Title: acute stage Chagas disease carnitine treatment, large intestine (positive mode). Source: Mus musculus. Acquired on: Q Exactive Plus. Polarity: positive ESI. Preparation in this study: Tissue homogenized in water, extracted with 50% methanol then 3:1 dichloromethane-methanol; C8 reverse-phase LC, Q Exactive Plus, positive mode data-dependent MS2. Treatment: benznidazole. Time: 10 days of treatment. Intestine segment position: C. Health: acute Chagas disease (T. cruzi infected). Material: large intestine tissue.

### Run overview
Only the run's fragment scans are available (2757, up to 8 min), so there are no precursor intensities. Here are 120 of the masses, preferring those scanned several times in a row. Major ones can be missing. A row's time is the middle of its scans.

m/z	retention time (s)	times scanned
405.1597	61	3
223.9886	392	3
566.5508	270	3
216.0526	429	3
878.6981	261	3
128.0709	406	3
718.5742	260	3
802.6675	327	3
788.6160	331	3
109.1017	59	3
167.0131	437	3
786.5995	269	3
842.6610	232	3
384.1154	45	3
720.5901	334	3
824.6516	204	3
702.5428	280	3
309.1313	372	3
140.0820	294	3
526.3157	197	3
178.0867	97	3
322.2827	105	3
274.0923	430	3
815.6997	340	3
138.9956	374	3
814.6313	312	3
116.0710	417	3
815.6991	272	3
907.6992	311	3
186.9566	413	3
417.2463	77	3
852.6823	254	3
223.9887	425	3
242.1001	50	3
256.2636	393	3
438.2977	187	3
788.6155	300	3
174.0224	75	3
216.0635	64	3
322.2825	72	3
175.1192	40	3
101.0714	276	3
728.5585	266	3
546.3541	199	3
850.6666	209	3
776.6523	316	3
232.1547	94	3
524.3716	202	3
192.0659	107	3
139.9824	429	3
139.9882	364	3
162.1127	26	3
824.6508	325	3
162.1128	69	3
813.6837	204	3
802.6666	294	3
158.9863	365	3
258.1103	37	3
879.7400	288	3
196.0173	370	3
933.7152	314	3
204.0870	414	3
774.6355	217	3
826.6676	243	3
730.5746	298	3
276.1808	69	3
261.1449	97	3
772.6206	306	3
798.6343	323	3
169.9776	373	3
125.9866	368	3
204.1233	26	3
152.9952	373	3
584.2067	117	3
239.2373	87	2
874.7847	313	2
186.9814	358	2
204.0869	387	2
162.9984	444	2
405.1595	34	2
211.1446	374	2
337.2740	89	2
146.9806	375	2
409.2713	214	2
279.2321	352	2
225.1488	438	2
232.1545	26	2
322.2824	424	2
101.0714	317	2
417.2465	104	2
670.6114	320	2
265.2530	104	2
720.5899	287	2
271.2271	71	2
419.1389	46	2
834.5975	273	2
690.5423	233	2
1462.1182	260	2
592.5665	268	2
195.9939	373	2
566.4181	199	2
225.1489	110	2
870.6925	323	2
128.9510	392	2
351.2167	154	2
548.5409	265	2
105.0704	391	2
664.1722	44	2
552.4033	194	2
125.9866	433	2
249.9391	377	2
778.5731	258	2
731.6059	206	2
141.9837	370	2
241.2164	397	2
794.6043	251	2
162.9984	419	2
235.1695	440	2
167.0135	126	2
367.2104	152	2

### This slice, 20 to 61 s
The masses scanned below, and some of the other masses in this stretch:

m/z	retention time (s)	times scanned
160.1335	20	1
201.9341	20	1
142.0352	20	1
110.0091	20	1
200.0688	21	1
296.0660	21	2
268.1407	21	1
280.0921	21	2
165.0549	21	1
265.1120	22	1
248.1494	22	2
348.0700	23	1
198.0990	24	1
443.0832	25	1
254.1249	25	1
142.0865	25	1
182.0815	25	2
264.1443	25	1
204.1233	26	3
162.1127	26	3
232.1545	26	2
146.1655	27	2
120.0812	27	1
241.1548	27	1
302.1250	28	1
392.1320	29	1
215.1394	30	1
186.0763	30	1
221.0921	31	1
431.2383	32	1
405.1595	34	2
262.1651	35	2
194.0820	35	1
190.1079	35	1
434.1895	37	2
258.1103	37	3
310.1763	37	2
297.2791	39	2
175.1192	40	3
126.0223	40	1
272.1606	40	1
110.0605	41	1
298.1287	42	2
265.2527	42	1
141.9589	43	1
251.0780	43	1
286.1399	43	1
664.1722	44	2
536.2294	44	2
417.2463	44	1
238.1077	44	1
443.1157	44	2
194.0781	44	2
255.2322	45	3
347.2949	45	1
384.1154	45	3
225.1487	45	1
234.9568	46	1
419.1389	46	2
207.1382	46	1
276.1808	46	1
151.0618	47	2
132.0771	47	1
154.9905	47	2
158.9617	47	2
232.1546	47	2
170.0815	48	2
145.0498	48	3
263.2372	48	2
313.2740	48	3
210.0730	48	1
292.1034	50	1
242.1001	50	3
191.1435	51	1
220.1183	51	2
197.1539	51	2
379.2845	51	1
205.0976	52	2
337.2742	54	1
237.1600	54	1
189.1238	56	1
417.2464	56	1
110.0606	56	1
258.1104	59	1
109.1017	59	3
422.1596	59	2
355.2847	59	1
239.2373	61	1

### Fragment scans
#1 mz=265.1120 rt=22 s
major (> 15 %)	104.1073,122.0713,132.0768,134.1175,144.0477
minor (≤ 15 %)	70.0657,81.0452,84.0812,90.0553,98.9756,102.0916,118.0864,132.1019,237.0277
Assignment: Ion formula C12H17N4OS+; adduct and structure open. Likely class: Diazines.
Annotated peaks:
- 144.0477 C6H10NOS+ (loss of C6H7N3)
- 122.0713 C6H8N3+ (loss of C6H9NOS)
- 102.0916 C5H12NO+ (loss of C7H5N3S)
- 84.0812 C5H10N+ (loss of C7H7N3OS)
- 81.0452 C4H5N2+ (loss of C8H12N2OS)
- 70.0657 C4H8N+ (loss of C8H9N3OS)

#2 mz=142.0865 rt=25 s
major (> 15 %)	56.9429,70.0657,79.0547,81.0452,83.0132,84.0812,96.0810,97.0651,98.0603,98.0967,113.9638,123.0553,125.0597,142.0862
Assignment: Ion formula C7H12NO2+; adduct and structure open.
Annotated peaks:
- 142.0862 precursor
- 125.0597 C7H9O2+ (loss of NH3)
- 97.0651 C6H9O+ (loss of CH3NO)
- 83.0132 C4H3O2+ (loss of C3H9N)
- 79.0547 C6H7+ (loss of CH5NO2)

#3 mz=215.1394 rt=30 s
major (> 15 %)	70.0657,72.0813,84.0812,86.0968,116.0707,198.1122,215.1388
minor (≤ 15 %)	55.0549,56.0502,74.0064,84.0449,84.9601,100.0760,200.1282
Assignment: Ion C10H19N2O3+, likely [M+H]+ of C10H18N2O3; structure open. Likely class: Carboxylic acids and derivatives.
Possible structures for C10H18N2O3 [M+H]+ (probability):
- 1-(4-amino-2-methylbutanoyl)pyrrolidine-2-carboxylic acid, CC(CCN)C(=O)N1CCCC1C(=O)O 0.07
- 1-(5-aminopentanoyl)pyrrolidine-2-carboxylic acid, NCCCCC(=O)N1CCCC1C(=O)O (in silico) 0.06
- none of these 0.87
Annotated peaks:
- 215.1388 precursor
- 198.1122 C10H16NO3+ (loss of NH3)
- 116.0707 C5H10NO2+ (loss of C5H9NO)
- 100.0760 C5H10NO+ (loss of C5H9NO2)
- 86.0968 C5H12N+ (loss of C5H7NO3)
- 84.0812 C5H10N+ (loss of C5H9NO3)
- 84.0449 C4H6NO+ (loss of C6H13NO2)
- 72.0813 C4H10N+ (loss of C6H9NO3)
- 70.0657 C4H8N+ (loss of C6H11NO3)
- 56.0502 C3H6N+ (loss of C7H13NO3)
- 55.0549 C4H7+ (loss of C6H12N2O3)

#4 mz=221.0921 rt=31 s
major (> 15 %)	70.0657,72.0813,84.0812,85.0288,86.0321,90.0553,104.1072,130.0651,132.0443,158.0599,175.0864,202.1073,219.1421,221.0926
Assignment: Tentative composition C11H13N2O3+.
Possible structures for C11H12N2O3 [M+H]+ (probability):
- Oxindolylalanine, NC(CC1C(=O)Nc2ccccc21)C(=O)O 0.17
- CC(O)C1NC(=O)c2ccccc2NC1=O (in silico) 0.03
- none of these 0.80
Annotated peaks:
- 221.0926 precursor
- 175.0864 C10H11N2O+ (loss of CH2O2)
- 158.0599 C10H8NO+ (loss of CH5NO2)
- 132.0443 C8H6NO+ (loss of C3H7NO2)
- 130.0651 C9H8N+ (loss of C2H5NO3)
- 90.0553 C3H8NO2+ (loss of C8H5NO)
- 85.0288 C4H5O2+ (loss of C7H8N2O)
- 84.0812 C5H10N+ (loss of C6H3NO3)
- 70.0657 C4H8N+ (loss of C7H5NO3)

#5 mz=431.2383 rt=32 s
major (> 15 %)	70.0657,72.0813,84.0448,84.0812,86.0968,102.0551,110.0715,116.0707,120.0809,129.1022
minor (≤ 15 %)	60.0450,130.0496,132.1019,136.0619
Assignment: By mass alone: 130.0496 C5H8NO3+, 120.0809 C8H10N+, 116.0707 C5H10NO2+, 110.0715 C5H8N3+, 102.0551 C4H8NO2+, 86.0968 C5H12N+, 84.0812 C5H10N+, 84.0448 C4H6NO+, 72.0813 C4H10N+, 70.0657 C4H8N+, 60.0450 C2H6NO+. Ranked ion formulas (unconfirmed): C19H32N6NaO4+ 0.44.

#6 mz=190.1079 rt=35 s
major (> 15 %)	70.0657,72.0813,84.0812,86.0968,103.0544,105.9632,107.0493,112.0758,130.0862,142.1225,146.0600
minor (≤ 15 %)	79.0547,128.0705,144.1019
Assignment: Ion formula C8H16NO4+; adduct and structure open.
Annotated peaks:
- 144.1019 C7H14NO2+ (loss of CH2O2)
- 130.0862 C6H12NO2+ (loss of C2H4O2)
- 128.0705 C6H10NO2+ (loss of C2H6O2)
- 112.0758 C6H10NO+ (loss of C2H6O3)
- 107.0493 C7H7O+
- 86.0968 C5H12N+ (loss of C3H4O4)
- 84.0812 C5H10N+ (loss of C3H6O4)
- 79.0547 C6H7+
- 72.0813 C4H10N+ (loss of C4H6O4)
- 70.0657 C4H8N+ (loss of C4H8O4)

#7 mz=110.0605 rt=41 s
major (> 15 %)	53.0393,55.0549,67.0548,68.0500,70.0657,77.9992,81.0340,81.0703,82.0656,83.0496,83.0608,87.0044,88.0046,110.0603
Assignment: Tentative composition C6H8NO+. A better scan would help confirm this.

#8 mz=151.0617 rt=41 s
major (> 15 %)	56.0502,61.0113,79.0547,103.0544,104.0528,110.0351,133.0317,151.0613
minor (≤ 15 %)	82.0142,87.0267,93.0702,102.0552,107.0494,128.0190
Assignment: Ion formula C6H7N4O+; adduct and structure open.

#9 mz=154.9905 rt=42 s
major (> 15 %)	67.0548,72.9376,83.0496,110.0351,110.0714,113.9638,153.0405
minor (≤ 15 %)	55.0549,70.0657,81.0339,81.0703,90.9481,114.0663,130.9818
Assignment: Reads as iron adduct ion (FeC4H7N2O+).

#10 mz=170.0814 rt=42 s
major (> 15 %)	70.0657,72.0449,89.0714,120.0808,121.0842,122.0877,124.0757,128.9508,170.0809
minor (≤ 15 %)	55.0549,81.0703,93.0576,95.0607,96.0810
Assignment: Tentative composition C8H12NO3+. A better scan would help confirm this.

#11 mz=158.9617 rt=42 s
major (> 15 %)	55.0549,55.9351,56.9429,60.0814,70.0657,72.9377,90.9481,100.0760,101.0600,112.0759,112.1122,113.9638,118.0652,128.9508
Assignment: Likely salt cluster ion.

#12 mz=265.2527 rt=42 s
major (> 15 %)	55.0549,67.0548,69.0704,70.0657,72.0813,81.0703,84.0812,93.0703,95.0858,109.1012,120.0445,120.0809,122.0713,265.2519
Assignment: By mass alone: 109.1012 C8H13+, 95.0858 C7H11+, 93.0703 C7H9+, 81.0703 C6H9+, 69.0704 C5H9+, 67.0548 C5H7+, 55.0549 C4H7+.

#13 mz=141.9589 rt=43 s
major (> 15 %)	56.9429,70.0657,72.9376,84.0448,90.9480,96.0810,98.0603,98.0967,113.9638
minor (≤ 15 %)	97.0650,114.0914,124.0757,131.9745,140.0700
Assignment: Reads as iron adduct ion (FeC3H4NO2+).

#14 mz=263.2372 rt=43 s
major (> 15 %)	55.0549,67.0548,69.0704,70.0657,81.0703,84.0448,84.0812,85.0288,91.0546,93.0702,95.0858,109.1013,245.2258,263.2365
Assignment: Precursor loses H2O to 245.2258. By mass alone: 109.1013 C8H13+, 95.0858 C7H11+, 93.0702 C7H9+, 91.0546 C7H7+, 81.0703 C6H9+, 69.0704 C5H9+, 67.0548 C5H7+, 55.0549 C4H7+.

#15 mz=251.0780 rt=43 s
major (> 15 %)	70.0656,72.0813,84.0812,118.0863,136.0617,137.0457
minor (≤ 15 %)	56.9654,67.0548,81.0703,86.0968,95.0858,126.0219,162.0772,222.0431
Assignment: Tentative composition C10H11N4O4+. A better scan would help confirm this.

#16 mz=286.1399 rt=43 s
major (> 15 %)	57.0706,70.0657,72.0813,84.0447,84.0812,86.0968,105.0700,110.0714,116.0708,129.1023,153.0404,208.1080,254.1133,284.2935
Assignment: Tentative composition C12H20N3O5+.
Annotated peaks:
- 254.1133 C11H16N3O4+ (loss of CH4O)
- 208.1080 C10H14N3O2+ (loss of C2H6O3)
- 129.1023 C6H13N2O+ (loss of C6H7NO4)
- 116.0708 C5H10NO2+ (loss of C7H10N2O3)
- 110.0714 C5H8N3+ (loss of C7H12O5)
- 105.0700 C8H9+ (loss of C4H11N3O5)
- 86.0968 C5H12N+
- 84.0812 C5H10N+
- 84.0447 C4H6NO+
- 72.0813 C4H10N+
- 70.0657 C4H8N+
- 57.0706 C4H9+

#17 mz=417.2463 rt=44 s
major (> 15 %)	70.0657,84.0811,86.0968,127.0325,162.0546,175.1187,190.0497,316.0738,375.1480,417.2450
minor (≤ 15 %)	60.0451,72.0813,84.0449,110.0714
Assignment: Ion C17H33N6O6+, likely [M+H]+ of C17H32N6O6; structure open.
Annotated peaks:
- 417.2450 precursor
- 190.0497 C10H8NO3+
- 175.1187 C6H15N4O2+
- 162.0546 C9H8NO2+
- 110.0714 C5H8N3+
- 86.0968 C5H12N+
- 84.0811 C5H10N+
- 84.0449 C4H6NO+
- 72.0813 C4H10N+
- 70.0657 C4H8N+
- 60.0451 C2H6NO+

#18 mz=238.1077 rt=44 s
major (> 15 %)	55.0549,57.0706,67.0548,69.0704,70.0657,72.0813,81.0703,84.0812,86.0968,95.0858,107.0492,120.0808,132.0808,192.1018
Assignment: Ion C12H16NO4+, likely [M+H]+ of C12H15NO4; structure open.
Annotated peaks:
- 192.1018 C11H14NO2+ (loss of CH2O2)
- 132.0808 C9H10N+ (loss of C3H6O4)
- 120.0808 C8H10N+ (loss of C4H6O4)
- 107.0492 C7H7O+ (loss of C5H9NO3)
- 95.0858 C7H11+ (loss of C5H5NO4)
- 86.0968 C5H12N+ (loss of C7H4O4)
- 84.0812 C5H10N+ (loss of C7H6O4)
- 81.0703 C6H9+ (loss of C6H7NO4)
- 72.0813 C4H10N+ (loss of C8H6O4)
- 70.0657 C4H8N+ (loss of C8H8O4)
- 69.0704 C5H9+ (loss of C7H7NO4)
- 67.0548 C5H7+ (loss of C7H9NO4)
- 57.0706 C4H9+ (loss of C8H7NO4)
- 55.0549 C4H7+ (loss of C8H9NO4)

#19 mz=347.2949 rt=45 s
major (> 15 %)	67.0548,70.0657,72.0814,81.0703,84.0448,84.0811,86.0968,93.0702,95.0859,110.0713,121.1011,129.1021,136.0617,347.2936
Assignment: By mass alone: 121.1011 C9H13+, 110.0713 C5H8N3+, 95.0859 C7H11+, 93.0702 C7H9+, 86.0968 C5H12N+, 84.0811 C5H10N+, 84.0448 C4H6NO+, 81.0703 C6H9+, 72.0814 C4H10N+, 70.0657 C4H8N+, 67.0548 C5H7+.

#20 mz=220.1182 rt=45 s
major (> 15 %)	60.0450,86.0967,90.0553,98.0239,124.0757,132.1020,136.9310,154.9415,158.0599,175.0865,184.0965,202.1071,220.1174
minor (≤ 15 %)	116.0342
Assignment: Likely pantothenic acid, CC(C)(CO)C(O)C(=O)NCCC(=O)O (C9H17NO5, [M+H]+).
Possible structures for C9H17NO5 [M+H]+ (probability):
- pantothenic acid, CC(C)(CO)C(O)C(=O)NCCC(=O)O 0.81
- CC(C)(CO)C(O)C(=O)OCCC(N)=O 0.04
- 3-[(2,4-dihydroxy-4-methylpentanoyl)amino]propanoic acid, CC(C)(O)CC(O)C(=O)NCCC(=O)O 0.03
- none of these 0.12
Annotated peaks:
- 220.1174 precursor
- 202.1071 C9H16NO4+ (loss of H2O)
- 184.0965 C9H14NO3+ (loss of 2 H2O)
- 132.1020 C6H14NO2+ (loss of C3H4O3)
- 124.0757 C7H10NO+
- 116.0342 C4H6NO3+ from *C(=O)NCCC(=O)O
- 98.0239 C4H4NO2+
- 90.0553 C3H8NO2+ (loss of C6H10O3)
- 86.0967 C5H12N+ (loss of C4H6O5)
- 60.0450 C2H6NO+ (loss of C7H12O4)

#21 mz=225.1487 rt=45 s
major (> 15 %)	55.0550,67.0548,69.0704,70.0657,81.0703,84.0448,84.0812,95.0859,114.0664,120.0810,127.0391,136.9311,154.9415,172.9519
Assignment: By mass alone: 95.0859 C7H11+, 81.0703 C6H9+, 69.0704 C5H9+, 67.0548 C5H7+, 55.0550 C4H7+.

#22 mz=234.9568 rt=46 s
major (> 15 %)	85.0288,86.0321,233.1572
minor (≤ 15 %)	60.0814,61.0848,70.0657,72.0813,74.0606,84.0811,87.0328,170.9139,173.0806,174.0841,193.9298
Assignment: Likely inorganic or metal-containing ion. A better scan would help confirm this.

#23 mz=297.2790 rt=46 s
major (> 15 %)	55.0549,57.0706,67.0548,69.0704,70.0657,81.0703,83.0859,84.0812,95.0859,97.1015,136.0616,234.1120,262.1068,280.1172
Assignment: By mass alone: 97.1015 C7H13+, 95.0859 C7H11+, 84.0812 C5H10N+, 83.0859 C6H11+, 81.0703 C6H9+, 70.0657 C4H8N+, 69.0704 C5H9+, 67.0548 C5H7+, 57.0706 C4H9+, 55.0549 C4H7+.

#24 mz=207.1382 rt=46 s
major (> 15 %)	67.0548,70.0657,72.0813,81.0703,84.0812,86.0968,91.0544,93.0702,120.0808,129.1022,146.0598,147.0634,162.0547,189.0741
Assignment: By mass alone: 93.0702 C7H9+, 91.0544 C7H7+, 86.0968 C5H12N+, 84.0812 C5H10N+, 81.0703 C6H9+, 72.0813 C4H10N+, 70.0657 C4H8N+, 67.0548 C5H7+.

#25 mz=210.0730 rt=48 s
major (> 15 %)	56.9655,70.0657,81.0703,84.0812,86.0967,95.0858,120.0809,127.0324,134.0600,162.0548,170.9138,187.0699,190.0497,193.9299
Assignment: By mass alone: 86.0967 C5H12N+, 84.0812 C5H10N+, 81.0703 C6H9+, 70.0657 C4H8N+.

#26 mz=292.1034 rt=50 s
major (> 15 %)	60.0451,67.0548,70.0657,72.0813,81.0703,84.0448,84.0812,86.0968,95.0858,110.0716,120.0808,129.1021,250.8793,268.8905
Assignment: Tentative composition C11H18NO8+. Another ion of the same compound would help confirm this.
Annotated peaks:
- 120.0808 C8H10N+ (loss of C3H8O8)
- 95.0858 C7H11+ (loss of C4H7NO8)
- 86.0968 C5H12N+
- 84.0812 C5H10N+
- 84.0448 C4H6NO+
- 81.0703 C6H9+
- 72.0813 C4H10N+
- 70.0657 C4H8N+
- 67.0548 C5H7+
- 60.0451 C2H6NO+

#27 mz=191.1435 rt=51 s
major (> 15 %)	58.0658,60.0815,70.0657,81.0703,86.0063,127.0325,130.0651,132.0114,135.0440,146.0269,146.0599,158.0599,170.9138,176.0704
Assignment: By mass alone: 81.0703 C6H9+.

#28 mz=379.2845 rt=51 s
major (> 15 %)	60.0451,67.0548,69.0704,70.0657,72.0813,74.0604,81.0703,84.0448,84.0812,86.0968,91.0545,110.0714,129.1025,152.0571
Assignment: By mass alone: 129.1025 C6H13N2O+, 110.0714 C5H8N3+, 91.0545 C7H7+, 86.0968 C5H12N+, 84.0812 C5H10N+, 84.0448 C4H6NO+, 81.0703 C6H9+, 74.0604 C3H8NO+, 72.0813 C4H10N+, 70.0657 C4H8N+, 69.0704 C5H9+, 67.0548 C5H7+, 60.0451 C2H6NO+.

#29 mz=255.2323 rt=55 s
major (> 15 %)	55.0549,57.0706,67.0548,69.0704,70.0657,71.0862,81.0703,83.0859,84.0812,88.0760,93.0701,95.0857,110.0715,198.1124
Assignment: By mass alone: 95.0857 C7H11+, 83.0859 C6H11+, 81.0703 C6H9+, 71.0862 C5H11+, 69.0704 C5H9+, 67.0548 C5H7+, 57.0706 C4H9+, 55.0549 C4H7+.

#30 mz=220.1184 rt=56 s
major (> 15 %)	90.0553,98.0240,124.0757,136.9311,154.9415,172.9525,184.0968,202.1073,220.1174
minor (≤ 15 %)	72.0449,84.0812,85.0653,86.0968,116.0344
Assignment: Likely pantothenic acid, CC(C)(CO)C(O)C(=O)NCCC(=O)O (C9H17NO5, [M+H]+).
Possible structures for C9H17NO5 [M+H]+ (probability):
- pantothenic acid, CC(C)(CO)C(O)C(=O)NCCC(=O)O 0.84
- none of these 0.16
Annotated peaks:
- 220.1174 precursor
- 202.1073 C9H16NO4+ (loss of H2O)
- 184.0968 C9H14NO3+ (loss of 2 H2O)
- 124.0757 C7H10NO+
- 116.0344 C4H6NO3+ from *C(=O)NCCC(=O)O
- 98.0240 C4H4NO2+
- 90.0553 C3H8NO2+ (loss of C6H10O3)
- 86.0968 C5H12N+ (loss of C4H6O5)
- 85.0653 C5H9O+ (loss of C4H9NO4)
- 84.0812 C5H10N+ (loss of C4H8O5)
- 72.0449 C3H6NO+ (loss of C6H12O4)

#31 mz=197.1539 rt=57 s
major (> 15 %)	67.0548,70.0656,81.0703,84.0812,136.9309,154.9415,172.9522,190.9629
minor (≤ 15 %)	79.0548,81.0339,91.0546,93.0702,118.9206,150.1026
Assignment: By mass alone: 93.0702 C7H9+, 81.0703 C6H9+, 81.0339 C5H5O+, 79.0548 C6H7+, 67.0548 C5H7+.

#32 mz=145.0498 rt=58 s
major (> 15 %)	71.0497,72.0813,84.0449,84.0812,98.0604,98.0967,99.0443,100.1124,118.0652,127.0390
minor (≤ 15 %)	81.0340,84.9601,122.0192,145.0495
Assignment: Precursor loses H2O to 127.0390, CH2O2 to 99.0443, CH2O2 + H2O to 81.0340, C2H2O3 to 71.0497. By mass alone: 99.0443 C5H7O2+, 84.0449 C4H6NO+, 81.0340 C5H5O+, 71.0497 C4H7O+.

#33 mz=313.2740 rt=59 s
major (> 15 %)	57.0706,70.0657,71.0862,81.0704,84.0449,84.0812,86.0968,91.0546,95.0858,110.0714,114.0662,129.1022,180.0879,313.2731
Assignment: By mass alone: 110.0714 C5H8N3+, 95.0858 C7H11+, 91.0546 C7H7+, 86.0968 C5H12N+, 84.0812 C5H10N+, 84.0449 C4H6NO+, 81.0704 C6H9+, 71.0862 C5H11+, 70.0657 C4H8N+, 57.0706 C4H9+.

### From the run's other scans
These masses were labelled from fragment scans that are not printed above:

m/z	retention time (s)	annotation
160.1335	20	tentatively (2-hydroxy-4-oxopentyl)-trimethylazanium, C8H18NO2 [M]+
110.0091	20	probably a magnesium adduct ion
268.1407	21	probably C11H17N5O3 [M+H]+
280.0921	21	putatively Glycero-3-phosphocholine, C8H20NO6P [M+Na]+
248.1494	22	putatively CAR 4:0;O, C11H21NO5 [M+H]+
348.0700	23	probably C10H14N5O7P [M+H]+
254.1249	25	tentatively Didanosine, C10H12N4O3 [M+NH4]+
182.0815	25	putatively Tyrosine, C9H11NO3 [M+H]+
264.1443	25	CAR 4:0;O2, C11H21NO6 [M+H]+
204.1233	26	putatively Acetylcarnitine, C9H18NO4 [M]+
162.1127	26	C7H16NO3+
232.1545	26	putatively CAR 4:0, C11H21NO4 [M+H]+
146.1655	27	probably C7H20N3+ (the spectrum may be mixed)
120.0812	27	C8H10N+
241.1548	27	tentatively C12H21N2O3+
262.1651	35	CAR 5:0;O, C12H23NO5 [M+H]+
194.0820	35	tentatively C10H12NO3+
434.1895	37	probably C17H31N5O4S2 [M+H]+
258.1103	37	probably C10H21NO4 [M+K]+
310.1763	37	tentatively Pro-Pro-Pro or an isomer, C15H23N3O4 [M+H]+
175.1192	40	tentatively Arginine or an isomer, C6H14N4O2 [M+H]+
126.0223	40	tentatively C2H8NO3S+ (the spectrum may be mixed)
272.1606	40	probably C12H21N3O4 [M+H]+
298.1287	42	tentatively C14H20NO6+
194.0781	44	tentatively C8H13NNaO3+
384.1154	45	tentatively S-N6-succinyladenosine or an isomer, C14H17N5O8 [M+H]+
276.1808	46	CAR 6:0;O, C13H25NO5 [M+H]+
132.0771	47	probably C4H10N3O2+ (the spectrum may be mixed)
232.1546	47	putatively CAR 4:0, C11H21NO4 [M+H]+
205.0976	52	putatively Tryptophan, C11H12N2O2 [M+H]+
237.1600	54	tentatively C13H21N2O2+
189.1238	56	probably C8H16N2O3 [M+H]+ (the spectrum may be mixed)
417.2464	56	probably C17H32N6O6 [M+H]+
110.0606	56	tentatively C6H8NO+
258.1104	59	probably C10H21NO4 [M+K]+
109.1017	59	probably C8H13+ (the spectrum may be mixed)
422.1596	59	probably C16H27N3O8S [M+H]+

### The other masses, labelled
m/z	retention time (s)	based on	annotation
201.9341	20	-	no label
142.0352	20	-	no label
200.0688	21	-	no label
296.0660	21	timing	probably [M+K]+ of the molecule that gives 280.0921 (putatively Glycero-3-phosphocholine)
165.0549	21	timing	probably [M+H-NH3]+ of the molecule that gives 182.0815 (putatively Tyrosine)
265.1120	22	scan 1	C12H17N4OS+
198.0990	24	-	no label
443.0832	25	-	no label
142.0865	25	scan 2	C7H12NO2+
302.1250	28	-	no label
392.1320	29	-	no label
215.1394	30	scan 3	probably C10H18N2O3 [M+H]+
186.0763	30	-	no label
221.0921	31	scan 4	tentatively C11H13N2O3+
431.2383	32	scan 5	no label
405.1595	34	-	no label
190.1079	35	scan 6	C8H16NO4+
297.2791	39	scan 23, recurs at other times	no label (perhaps background, or a peak's tail)
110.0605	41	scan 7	tentatively C6H8NO+
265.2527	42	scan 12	no label
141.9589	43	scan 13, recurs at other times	probably an iron adduct ion (perhaps background, or a peak's tail)
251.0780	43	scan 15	tentatively C10H11N4O4+
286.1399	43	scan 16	tentatively C12H20N3O5+
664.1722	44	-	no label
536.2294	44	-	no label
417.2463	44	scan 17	probably C17H32N6O6 [M+H]+
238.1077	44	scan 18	probably C12H15NO4 [M+H]+
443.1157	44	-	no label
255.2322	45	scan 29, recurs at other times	no label (perhaps background, or a peak's tail)
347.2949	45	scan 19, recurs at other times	no label (perhaps background, or a peak's tail)
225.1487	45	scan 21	no label
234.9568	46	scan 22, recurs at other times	probably an inorganic or metal-containing ion (perhaps background, or a peak's tail)
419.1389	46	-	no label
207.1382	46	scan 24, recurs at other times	no label (perhaps background, or a peak's tail)
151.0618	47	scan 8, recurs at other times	probably C6H7N4O+ (perhaps background, or a peak's tail)
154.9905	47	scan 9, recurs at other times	probably an iron adduct ion (perhaps background, or a peak's tail)
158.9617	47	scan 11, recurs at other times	probably a salt cluster ion (perhaps background, or a peak's tail)
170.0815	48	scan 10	tentatively C8H12NO3+
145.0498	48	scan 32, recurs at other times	no label (perhaps background, or a peak's tail)
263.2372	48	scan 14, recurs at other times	no label (perhaps background, or a peak's tail)
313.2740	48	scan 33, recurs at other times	no label (perhaps background, or a peak's tail)
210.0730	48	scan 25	no label
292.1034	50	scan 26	tentatively C11H18NO8+
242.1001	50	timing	probably [M+Na]+ of the molecule that gives 220.1183 (likely pantothenic acid)
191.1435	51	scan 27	no label
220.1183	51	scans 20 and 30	likely pantothenic acid, C9H17NO5 [M+H]+
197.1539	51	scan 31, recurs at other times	no label (perhaps background, or a peak's tail)
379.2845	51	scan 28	no label
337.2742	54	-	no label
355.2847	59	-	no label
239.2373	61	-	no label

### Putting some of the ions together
- At 21 s, 2 masses probably come from one molecule, putatively Glycero-3-phosphocholine (C8H20NO6P): 280.0921 [M+Na]+ and 296.0660 [M+K]+.
- At 25 s, 2 masses probably come from one molecule, putatively Tyrosine (C9H11NO3): 182.0815 [M+H]+ and 165.0549 [M+H-NH3]+.
- At 51 s, 2 masses probably come from one molecule, likely pantothenic acid (C9H17NO5): 220.1183 [M+H]+ and 242.1001 [M+Na]+.